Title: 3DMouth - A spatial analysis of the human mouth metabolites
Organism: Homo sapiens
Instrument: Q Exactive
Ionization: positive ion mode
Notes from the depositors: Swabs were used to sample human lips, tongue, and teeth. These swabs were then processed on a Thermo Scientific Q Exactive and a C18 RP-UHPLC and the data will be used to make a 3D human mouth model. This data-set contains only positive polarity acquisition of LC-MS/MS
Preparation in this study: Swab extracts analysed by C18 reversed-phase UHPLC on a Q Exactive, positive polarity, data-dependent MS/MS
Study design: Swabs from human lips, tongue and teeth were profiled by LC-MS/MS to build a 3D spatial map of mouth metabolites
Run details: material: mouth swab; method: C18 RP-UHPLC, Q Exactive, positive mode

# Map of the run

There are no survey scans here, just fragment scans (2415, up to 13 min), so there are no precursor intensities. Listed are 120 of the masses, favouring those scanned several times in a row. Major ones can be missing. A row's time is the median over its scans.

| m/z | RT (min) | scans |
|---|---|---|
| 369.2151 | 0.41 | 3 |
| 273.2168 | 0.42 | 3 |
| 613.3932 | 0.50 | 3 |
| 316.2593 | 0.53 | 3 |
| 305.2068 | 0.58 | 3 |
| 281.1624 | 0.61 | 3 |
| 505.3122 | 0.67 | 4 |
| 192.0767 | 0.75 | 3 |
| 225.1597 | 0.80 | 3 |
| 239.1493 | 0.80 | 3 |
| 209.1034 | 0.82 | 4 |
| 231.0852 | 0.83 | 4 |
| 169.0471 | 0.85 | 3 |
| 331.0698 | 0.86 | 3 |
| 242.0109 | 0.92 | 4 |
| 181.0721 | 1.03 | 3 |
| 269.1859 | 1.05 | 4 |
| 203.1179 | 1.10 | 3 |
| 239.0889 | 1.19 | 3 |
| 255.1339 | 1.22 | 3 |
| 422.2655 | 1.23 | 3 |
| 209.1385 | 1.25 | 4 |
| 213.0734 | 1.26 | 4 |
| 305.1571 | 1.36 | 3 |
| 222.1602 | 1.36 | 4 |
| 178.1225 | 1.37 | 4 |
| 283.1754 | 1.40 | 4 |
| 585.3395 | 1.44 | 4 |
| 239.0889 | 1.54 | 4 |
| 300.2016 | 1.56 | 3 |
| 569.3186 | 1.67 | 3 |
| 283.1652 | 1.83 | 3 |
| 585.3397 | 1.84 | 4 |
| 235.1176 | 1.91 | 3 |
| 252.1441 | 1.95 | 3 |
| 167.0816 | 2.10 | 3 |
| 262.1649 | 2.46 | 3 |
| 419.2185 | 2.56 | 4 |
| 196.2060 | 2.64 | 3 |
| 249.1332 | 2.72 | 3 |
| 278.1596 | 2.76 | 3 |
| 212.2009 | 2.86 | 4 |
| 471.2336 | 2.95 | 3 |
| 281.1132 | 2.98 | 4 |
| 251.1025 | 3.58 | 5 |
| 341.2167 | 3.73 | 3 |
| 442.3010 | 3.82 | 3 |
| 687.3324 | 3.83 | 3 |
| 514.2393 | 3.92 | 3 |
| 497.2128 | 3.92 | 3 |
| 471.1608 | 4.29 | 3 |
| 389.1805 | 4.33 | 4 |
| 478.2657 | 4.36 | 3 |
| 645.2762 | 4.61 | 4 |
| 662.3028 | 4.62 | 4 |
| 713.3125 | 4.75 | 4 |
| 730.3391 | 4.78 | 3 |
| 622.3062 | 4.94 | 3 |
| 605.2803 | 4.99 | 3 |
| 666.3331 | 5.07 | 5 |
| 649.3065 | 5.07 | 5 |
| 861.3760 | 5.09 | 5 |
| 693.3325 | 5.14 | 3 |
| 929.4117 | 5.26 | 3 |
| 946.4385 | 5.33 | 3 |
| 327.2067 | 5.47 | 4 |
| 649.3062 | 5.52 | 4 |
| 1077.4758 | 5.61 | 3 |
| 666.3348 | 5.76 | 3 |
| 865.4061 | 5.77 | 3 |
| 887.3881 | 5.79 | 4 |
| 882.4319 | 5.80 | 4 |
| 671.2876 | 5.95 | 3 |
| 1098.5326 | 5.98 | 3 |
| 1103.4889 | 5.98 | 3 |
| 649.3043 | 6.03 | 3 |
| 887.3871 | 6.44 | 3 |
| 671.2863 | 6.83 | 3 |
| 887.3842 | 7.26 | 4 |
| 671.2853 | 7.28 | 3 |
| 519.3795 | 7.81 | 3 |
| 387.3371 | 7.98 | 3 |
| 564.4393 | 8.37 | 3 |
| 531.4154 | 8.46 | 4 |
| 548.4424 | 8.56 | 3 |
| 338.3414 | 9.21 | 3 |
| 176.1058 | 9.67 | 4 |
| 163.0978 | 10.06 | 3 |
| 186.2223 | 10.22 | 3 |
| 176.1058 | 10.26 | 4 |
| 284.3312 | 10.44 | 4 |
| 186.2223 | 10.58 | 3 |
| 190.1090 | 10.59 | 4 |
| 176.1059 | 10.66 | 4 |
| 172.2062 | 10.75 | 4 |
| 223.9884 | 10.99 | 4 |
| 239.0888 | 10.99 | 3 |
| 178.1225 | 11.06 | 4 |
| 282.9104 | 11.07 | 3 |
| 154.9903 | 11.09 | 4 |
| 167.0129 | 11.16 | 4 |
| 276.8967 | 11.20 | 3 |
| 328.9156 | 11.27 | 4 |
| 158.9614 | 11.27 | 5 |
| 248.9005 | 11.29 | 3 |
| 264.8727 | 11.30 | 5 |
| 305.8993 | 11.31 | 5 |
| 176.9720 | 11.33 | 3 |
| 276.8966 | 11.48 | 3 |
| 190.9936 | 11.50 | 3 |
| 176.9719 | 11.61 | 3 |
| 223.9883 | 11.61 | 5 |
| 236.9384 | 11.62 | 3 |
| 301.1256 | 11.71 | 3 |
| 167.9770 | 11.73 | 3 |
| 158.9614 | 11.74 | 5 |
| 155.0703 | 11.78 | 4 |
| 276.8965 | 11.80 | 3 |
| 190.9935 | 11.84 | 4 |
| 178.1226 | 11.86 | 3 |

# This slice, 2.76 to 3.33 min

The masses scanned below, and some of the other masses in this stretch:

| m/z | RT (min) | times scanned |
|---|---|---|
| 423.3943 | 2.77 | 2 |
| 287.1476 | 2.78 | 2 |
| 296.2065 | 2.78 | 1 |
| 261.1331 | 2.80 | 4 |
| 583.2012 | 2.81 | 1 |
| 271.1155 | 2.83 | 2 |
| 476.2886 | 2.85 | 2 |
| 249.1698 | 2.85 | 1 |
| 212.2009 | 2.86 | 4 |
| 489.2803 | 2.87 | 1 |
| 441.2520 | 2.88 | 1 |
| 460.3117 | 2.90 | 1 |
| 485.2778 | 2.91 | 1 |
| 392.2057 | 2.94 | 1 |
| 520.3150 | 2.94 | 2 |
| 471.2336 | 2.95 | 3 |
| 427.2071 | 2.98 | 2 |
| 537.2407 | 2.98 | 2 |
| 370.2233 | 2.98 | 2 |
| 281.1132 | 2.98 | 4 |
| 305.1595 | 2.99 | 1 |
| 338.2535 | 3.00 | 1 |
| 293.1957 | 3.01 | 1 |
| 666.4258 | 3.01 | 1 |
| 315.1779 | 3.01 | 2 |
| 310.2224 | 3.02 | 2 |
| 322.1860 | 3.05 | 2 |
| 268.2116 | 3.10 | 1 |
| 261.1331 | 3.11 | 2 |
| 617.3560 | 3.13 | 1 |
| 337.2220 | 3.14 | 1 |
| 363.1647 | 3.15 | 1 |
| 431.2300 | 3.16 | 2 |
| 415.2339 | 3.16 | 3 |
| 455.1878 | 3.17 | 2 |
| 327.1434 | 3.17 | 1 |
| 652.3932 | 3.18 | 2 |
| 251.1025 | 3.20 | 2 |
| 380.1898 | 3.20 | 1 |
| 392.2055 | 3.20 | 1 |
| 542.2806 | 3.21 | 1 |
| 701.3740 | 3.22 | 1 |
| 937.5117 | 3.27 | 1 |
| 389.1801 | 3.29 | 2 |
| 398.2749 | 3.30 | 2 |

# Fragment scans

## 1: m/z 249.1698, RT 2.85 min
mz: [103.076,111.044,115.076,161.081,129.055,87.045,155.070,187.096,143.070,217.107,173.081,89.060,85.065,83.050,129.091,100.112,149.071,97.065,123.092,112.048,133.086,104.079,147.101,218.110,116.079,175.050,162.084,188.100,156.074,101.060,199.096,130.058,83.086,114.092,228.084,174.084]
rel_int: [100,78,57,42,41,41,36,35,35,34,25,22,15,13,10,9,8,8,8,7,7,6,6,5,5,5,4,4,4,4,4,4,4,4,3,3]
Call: Ion C12H25O5+, likely [M+H]+ of C12H24O5; structure open.
Assigned peaks: 83.050 C5H7O+ | 85.065 C5H9O+ | 87.045 C4H7O2+ | 89.060 C4H9O2+ | 97.065 C6H9O+ | 103.076 C5H11O2+ | 111.044 C6H7O2+ | 115.076 C6H11O2+ | 129.055 C6H9O3+ | 129.091 C7H13O2+ | 133.086 C6H13O3+ | 147.101 C7H15O3+ | 161.081 C7H13O4+ loss of C5H12O | 187.096 C9H15O4+

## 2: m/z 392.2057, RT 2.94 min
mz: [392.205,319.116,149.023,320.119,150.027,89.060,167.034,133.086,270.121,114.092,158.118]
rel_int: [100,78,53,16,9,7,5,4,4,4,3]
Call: Ion C20H27N5NaO2+, likely [M+Na]+ of C20H27N5O2; structure open. Another ion of the same compound would help confirm this.
Assigned peaks: 114.092 C6H12NO+ | 319.116 C16H16N4NaO2+ loss of C4H11N | 392.205 C20H27N5NaO2+ (precursor)

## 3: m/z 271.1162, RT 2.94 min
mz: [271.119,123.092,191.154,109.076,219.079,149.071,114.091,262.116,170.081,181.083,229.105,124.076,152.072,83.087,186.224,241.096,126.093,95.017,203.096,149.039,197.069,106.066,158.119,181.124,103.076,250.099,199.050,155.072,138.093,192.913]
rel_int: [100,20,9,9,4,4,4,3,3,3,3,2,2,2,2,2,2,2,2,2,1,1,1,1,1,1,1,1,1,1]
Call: Ion formula C11H20NaO6+; adduct and structure open. Another ion of the same compound would help confirm this.

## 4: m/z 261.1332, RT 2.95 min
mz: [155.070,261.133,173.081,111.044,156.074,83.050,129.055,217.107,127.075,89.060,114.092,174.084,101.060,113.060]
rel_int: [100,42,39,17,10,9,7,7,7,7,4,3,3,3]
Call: Likely magnesium adduct ion: MgC12H19N3O2+.

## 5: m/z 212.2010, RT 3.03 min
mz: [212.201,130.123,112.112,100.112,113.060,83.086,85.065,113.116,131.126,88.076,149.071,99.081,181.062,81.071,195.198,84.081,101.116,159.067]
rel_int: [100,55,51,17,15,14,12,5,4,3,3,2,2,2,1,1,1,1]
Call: Ion C13H26NO+, likely [M+H]+ of C13H25NO; structure open.
Assigned peaks: 83.086 C6H11+ | 85.065 C5H9O+ | 88.076 C4H10NO+ | 99.081 C6H11O+ | 100.112 C6H14N+ | 112.112 C7H14N+ | 130.123 C7H16NO+ loss of C6H10 | 212.201 C13H26NO+ (precursor)

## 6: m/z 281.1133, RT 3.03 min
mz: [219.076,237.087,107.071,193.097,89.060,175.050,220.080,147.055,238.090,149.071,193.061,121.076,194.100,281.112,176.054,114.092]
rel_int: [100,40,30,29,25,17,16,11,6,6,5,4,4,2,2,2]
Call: Tentative composition C13H17N2O5+. This scan alone may not settle the call.
Ranked candidates: 0.24 Cc1ccc(NC(=O)OCCO)cc1NC(=O)OCCO as [M+H-H2O]+ | 0.03 C=COC(=O)Nc1cc(NC(=O)OCCO)ccc1C as [M+H]+ (in silico) | 0.73 something else
Assigned peaks: 89.060 C4H9O2+ | 107.071 C4H11O3+ | 147.055 C8H7N2O+ | 149.071 C8H9N2O+ | 175.050 C9H7N2O2+ | 193.061 C9H9N2O3+ loss of C4H8O2 | 193.097 C10H13N2O2+ loss of C3H4O3 | 219.076 C11H11N2O3+ loss of C2H6O2 | 237.087 C11H13N2O4+ loss of C2H4O | 281.112 C13H17N2O5+ (precursor)

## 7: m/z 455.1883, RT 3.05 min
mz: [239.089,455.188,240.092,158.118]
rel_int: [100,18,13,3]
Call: Tentative composition C20H32NaO10+.

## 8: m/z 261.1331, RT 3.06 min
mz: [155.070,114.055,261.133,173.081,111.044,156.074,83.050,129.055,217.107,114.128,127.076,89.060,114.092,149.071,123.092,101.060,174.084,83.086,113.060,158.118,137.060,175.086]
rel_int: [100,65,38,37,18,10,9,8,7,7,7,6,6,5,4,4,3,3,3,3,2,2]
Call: Tentatively 1,4,7,10-tetraoxacyclohexadecane-11,16-dione, O=C1CCCCC(=O)OCCOCCOCCO1 (C12H20O6, [M+H]+).
Ranked candidates for C12H20O6 [M+H]+: 0.54 1,4,7,10-tetraoxacyclohexadecane-11,16-dione, O=C1CCCCC(=O)OCCOCCOCCO1 | 0.46 something else
Assigned peaks: 83.050 C5H7O+ | 89.060 C4H9O2+ | 111.044 C6H7O2+ | 127.076 C7H11O2+ | 129.055 C6H9O3+ | 217.107 C10H17O5+ loss of C2H4O | 261.133 C12H21O6+ (precursor)

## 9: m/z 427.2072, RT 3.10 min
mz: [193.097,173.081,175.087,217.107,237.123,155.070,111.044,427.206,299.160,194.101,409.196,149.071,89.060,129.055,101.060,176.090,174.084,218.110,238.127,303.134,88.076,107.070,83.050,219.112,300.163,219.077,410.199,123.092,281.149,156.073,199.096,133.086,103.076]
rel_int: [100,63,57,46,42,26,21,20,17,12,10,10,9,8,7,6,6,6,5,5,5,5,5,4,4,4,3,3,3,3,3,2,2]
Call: Ion C20H31N2O8+, likely [M+H]+ of C20H30N2O8; structure open.
Assigned peaks: 83.050 C5H7O+ | 88.076 C4H10NO+ | 89.060 C4H9O2+ | 101.060 C5H9O2+ | 107.070 C4H11O3+ | 111.044 C6H7O2+ | 129.055 C6H9O3+ | 149.071 C8H9N2O+ | 175.087 C10H11N2O+ | 193.097 C10H13N2O2+ | 217.107 C10H17O5+ | 237.123 C12H17N2O3+ | 299.160 C14H23N2O5+ | 409.196 C20H29N2O7+ loss of H2O | 427.206 C20H31N2O8+ (precursor)

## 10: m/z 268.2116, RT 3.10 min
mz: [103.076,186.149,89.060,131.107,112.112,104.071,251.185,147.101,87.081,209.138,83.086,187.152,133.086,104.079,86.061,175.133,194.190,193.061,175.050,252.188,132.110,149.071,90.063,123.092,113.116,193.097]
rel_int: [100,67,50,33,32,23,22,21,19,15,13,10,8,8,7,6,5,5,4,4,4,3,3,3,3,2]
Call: Ion formula C12H30NO5+; adduct and structure open. Class: Organooxygen compounds.
Assigned peaks: 83.086 C6H11+ | 87.081 C5H11O+ | 89.060 C4H9O2+ | 103.076 C5H11O2+ | 131.107 C7H15O2+ | 133.086 C6H13O3+ | 147.101 C7H15O3+ | 175.133 C9H19O3+ | 186.149 C10H20NO2+ | 209.138 C9H21O5+ loss of C3H9N | 251.185 C12H27O5+ loss of NH3

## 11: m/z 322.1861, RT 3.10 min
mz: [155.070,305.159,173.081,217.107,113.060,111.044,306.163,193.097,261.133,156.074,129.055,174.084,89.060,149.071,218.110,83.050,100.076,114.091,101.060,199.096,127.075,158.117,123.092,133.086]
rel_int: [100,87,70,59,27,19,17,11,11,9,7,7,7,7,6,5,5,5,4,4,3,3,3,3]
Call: Tentatively 1,4,7,10,13-pentaoxacyclononadecane-14,19-dione, O=C1CCCCC(=O)OCCOCCOCCOCCO1 (C14H24O7, [M+NH4]+).
Ranked candidates for C14H24O7 [M+NH4]+: 0.51 1,4,7,10,13-pentaoxacyclononadecane-14,19-dione, O=C1CCCCC(=O)OCCOCCOCCOCCO1 | 0.49 something else
Assigned peaks: 83.050 C5H7O+ | 89.060 C4H9O2+ | 101.060 C5H9O2+ | 111.044 C6H7O2+ | 113.060 C6H9O2+ | 129.055 C6H9O3+ | 217.107 C10H17O5+ | 261.133 C12H21O6+ loss of C2H7NO | 305.159 C14H25O7+ loss of NH3

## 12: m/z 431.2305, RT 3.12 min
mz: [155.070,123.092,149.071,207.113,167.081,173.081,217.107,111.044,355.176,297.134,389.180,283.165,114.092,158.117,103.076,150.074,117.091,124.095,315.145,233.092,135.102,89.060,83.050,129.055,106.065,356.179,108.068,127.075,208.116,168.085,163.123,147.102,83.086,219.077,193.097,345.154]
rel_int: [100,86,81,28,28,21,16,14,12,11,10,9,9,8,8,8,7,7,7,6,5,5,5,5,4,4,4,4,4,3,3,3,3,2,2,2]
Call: Losses from the precursor: C3H6 to 389.180. Small ions: 135.102 C6H15O3+. Candidate ion formulas, none certain: C22H31N4O5+ 0.12.

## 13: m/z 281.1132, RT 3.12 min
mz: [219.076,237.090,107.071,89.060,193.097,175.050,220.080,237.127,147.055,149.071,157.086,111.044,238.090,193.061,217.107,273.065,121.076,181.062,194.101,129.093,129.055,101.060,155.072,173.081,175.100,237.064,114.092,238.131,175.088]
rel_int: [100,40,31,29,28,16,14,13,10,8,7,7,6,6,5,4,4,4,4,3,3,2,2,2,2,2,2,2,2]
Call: Ion formula C13H17N2O5+; adduct and structure open. Class: Benzene and substituted derivatives. This scan alone may not settle the call.
Ranked candidates: 0.27 Cc1ccc(NC(=O)OCCO)cc1NC(=O)OCCO as [M+H-H2O]+ | 0.03 C=COC(=O)Nc1cc(NC(=O)OCCO)ccc1C as [M+H]+ (in silico) | 0.70 something else
Assigned peaks: 89.060 C4H9O2+ | 107.071 C4H11O3+ | 111.044 C6H7O2+ | 121.076 C7H9N2+ | 147.055 C8H7N2O+ | 149.071 C8H9N2O+ | 157.086 C8H13O3+ | 175.050 C9H7N2O2+ | 181.062 C8H9N2O3+ | 193.061 C9H9N2O3+ loss of C4H8O2 | 193.097 C10H13N2O2+ loss of C3H4O3 | 219.076 C11H11N2O3+ loss of C2H6O2 | 237.090 C11H13N2O4+ loss of C2H4O | 237.127 C12H17N2O3+ loss of CO2

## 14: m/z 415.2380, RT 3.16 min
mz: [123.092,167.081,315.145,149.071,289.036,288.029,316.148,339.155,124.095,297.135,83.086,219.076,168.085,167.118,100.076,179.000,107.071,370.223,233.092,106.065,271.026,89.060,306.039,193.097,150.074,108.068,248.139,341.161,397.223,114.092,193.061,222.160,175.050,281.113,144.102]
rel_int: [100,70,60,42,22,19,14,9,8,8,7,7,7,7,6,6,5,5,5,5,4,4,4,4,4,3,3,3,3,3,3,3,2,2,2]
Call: Tentative composition C22H31N4O4+.
Assigned peaks: 83.086 C6H11+ | 100.076 C5H10NO+ | 106.065 C7H8N+ | 107.071 C4H11O3+ | 123.092 C7H11N2+ | 149.071 C8H9N2O+ | 167.081 C8H11N2O2+ | 167.118 C9H15N2O+ | 219.076 C11H11N2O3+ | 233.092 C12H13N2O3+ | 297.135 C16H17N4O2+ | 315.145 C16H19N4O3+

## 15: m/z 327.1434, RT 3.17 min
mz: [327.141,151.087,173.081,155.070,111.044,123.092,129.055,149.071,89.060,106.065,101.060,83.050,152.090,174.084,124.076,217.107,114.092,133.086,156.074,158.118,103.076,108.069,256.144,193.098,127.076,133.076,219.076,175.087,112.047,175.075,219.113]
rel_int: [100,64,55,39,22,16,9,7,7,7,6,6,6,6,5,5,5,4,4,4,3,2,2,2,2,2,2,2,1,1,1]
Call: Tentative composition C14H24NaO7+. Another ion of the same compound would help confirm this.
Assigned peaks: 83.050 C5H7O+ | 89.060 C4H9O2+ | 101.060 C5H9O2+ | 103.076 C5H11O2+ | 111.044 C6H7O2+ | 129.055 C6H9O3+ | 133.086 C6H13O3+ | 327.141 C14H24NaO7+ (precursor)

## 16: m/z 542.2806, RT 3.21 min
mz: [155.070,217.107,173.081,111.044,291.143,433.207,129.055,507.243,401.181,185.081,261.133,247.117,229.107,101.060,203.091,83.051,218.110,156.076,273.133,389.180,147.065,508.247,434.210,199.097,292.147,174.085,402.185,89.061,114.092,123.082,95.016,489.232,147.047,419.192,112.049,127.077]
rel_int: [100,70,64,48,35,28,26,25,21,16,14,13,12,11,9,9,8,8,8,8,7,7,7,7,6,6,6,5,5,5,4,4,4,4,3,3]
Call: Ion C23H44NO13+, likely [M+NH4]+ of C23H40O13; structure open. Class: Glycerolipids.
Assigned peaks: 83.051 C5H7O+ | 89.061 C4H9O2+ | 101.060 C5H9O2+ | 111.044 C6H7O2+ | 123.082 C8H11O+ | 129.055 C6H9O3+ | 147.065 C6H11O4+ | 185.081 C9H13O4+ | 199.097 C10H15O4+ | 203.091 C9H15O5+ | 217.107 C10H17O5+ | 229.107 C11H17O5+ | 247.117 C11H19O6+ | 261.133 C12H21O6+ | 273.133 C13H21O6+ | 291.143 C13H23O7+ | 433.207 C20H33O10+ | 507.243 C23H39O12+ loss of H2O + NH3

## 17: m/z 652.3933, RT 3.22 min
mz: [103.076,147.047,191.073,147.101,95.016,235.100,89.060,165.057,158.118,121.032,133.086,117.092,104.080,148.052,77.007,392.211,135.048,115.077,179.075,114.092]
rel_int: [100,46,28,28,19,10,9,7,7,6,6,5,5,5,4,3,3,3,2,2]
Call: Tentative composition C28H62NO13S+.
Assigned peaks: 89.060 C4H9O2+ | 95.016 C2H7O2S+ | 103.076 C5H11O2+ | 117.092 C6H13O2+ | 121.032 C4H9O2S+ | 133.086 C6H13O3+ | 147.047 C6H11O2S+ | 147.101 C7H15O3+ | 158.118 C8H16NO2+ | 165.057 C6H13O3S+ | 191.073 C8H15O3S+

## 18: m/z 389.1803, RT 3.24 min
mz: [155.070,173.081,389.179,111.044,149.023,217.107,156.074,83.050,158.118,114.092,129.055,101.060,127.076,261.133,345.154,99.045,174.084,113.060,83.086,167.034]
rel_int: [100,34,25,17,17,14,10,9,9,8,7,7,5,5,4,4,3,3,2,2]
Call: Tentatively 1,4,7,14,17-pentaoxacyclotricosane-8,13,18,23-tetrone, O=C1CCCCC(=O)OCCOC(=O)CCCCC(=O)OCCOCCO1 or a related isomer (C18H28O9, [M+H]+).
Ranked candidates for C18H28O9 [M+H]+: 0.38 1,4,7,14,17-pentaoxacyclotricosane-8,13,18,23-tetrone, O=C1CCCCC(=O)OCCOC(=O)CCCCC(=O)OCCOCCO1 | 0.62 something else
Assigned peaks: 83.050 C5H7O+ | 101.060 C5H9O2+ | 111.044 C6H7O2+ | 127.076 C7H11O2+ | 129.055 C6H9O3+ | 149.023 C8H5O3+ | 217.107 C10H17O5+ | 261.133 C12H21O6+ | 345.154 C16H25O8+ loss of C2H4O | 389.179 C18H29O9+ (precursor)

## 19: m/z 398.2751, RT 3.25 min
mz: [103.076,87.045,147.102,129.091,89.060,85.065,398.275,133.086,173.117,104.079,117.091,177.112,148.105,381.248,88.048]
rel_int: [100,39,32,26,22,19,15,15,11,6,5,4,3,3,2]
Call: Tentatively C=CCOCCOCCOCCOCCOCCOCCOCCOC (C18H36O8, [M+NH4]+). Class: Organooxygen compounds.
Ranked candidates for C18H36O8 [M+NH4]+: 0.69 C=CCOCCOCCOCCOCCOCCOCCOCCOC | 0.31 something else
Assigned peaks: 85.065 C5H9O+ | 87.045 C4H7O2+ | 89.060 C4H9O2+ | 103.076 C5H11O2+ | 117.091 C6H13O2+ | 129.091 C7H13O2+ | 133.086 C6H13O3+ | 147.102 C7H15O3+ | 173.117 C9H17O3+ | 398.275 C18H40NO8+ (precursor)

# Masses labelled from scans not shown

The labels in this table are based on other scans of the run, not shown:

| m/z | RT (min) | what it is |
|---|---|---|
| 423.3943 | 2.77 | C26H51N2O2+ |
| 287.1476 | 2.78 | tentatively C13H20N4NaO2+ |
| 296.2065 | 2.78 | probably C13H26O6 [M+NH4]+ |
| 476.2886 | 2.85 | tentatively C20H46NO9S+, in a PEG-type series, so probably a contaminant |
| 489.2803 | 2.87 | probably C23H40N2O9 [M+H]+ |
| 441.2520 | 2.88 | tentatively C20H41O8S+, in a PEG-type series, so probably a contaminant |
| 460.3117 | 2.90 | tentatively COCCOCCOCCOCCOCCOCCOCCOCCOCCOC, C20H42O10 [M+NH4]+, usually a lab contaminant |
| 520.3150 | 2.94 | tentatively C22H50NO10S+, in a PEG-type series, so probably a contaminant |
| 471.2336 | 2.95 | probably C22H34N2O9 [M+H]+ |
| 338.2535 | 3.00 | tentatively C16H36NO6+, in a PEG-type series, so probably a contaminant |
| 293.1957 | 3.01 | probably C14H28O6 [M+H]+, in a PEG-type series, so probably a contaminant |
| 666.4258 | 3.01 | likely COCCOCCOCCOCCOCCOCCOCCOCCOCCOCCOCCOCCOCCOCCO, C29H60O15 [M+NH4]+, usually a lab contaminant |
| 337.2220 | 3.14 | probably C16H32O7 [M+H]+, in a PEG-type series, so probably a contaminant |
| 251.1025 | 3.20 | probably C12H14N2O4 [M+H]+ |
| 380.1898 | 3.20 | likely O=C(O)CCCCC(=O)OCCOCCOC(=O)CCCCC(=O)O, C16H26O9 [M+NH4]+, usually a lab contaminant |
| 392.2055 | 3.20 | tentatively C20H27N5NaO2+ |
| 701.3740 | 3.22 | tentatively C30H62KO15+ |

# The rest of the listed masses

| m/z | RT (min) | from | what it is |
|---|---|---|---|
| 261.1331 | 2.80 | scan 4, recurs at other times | probably a magnesium adduct ion (perhaps background, or a peak's tail) |
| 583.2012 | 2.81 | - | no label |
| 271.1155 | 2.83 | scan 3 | probably C11H20NaO6+ |
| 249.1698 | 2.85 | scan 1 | probably C12H24O5 [M+H]+, in a PEG-type series, so probably a contaminant |
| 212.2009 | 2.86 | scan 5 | probably C13H25NO [M+H]+ |
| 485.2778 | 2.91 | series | probably a PEG-type polymer or detergent, in a series 44.026 Da apart in neutral mass |
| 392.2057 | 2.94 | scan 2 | probably C20H27N5O2 [M+Na]+ |
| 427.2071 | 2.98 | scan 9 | probably C20H30N2O8 [M+H]+ |
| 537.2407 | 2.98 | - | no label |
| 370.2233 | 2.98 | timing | probably [M+H]+ of the molecule that gives 392.2057 (C20H27N5O2) |
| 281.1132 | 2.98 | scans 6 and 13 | tentatively C13H17N2O5+ |
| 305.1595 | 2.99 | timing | probably [M+H]+ of the molecule that gives 322.1860 (C14H24O7), usually a lab contaminant |
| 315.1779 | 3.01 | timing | probably [M+Na]+ of the molecule that gives 293.1957 (C14H28O6), in a PEG-type series, so probably a contaminant |
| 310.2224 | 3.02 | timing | probably [M+NH4]+ of the molecule that gives 293.1957 (C14H28O6), in a PEG-type series, so probably a contaminant |
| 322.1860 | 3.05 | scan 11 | tentatively 1,4,7,10,13-pentaoxacyclononadecane-14,19-dione, C14H24O7 [M+NH4]+, usually a lab contaminant |
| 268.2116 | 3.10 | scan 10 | C12H30NO5+, in a PEG-type series, so probably a contaminant |
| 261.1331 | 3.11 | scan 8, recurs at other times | tentatively 1,4,7,10-tetraoxacyclohexadecane-11,16-dione, C12H20O6 [M+H]+, usually a lab contaminant (perhaps background, or a peak's tail) |
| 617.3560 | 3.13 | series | probably a PEG-type polymer or detergent, in a series 44.026 Da apart in neutral mass |
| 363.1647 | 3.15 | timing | probably [M+H]+ of the molecule that gives 380.1898 (likely O=C(O)CCCCC(=O)OCCOCCOC(=O)CCCCC(=O)O), usually a lab contaminant |
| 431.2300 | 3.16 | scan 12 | no label |
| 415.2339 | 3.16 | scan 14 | tentatively C22H31N4O4+ |
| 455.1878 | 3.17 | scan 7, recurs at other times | tentatively C20H32NaO10+ (perhaps background, or a peak's tail) |
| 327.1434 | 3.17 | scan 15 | tentatively C14H24NaO7+ |
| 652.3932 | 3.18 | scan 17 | tentatively C28H62NO13S+, in a PEG-type series, so probably a contaminant |
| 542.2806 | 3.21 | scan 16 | probably C23H40O13 [M+NH4]+ |
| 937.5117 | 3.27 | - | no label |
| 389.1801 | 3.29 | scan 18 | tentatively 1,4,7,14,17-pentaoxacyclotricosane-8,13,18,23-tetrone or an isomer, C18H28O9 [M+H]+, usually a lab contaminant |
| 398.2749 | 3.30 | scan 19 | tentatively C=CCOCCOCCOCCOCCOCCOCCOCCOC, C18H36O8 [M+NH4]+, usually a lab contaminant |

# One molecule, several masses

- At 2.94 min, 2 masses probably come from one molecule, C20H27N5O2: 392.2057 [M+Na]+ and 370.2233 [M+H]+.
- At 3.01 min, 3 masses probably come from one molecule, C14H28O6, in a PEG-type series, so probably a contaminant: 293.1957 [M+H]+, 315.1779 [M+Na]+ and 310.2224 [M+NH4]+.
- At 3.05 min, 2 masses probably come from one molecule, tentatively 1,4,7,10,13-pentaoxacyclononadecane-14,19-dione (C14H24O7), usually a lab contaminant: 322.1860 [M+NH4]+ and 305.1595 [M+H]+.
- At 3.20 min, 2 masses probably come from one molecule, likely O=C(O)CCCCC(=O)OCCOCCOC(=O)CCCCC(=O)O (C16H26O9), usually a lab contaminant: 380.1898 [M+NH4]+ and 363.1647 [M+H]+.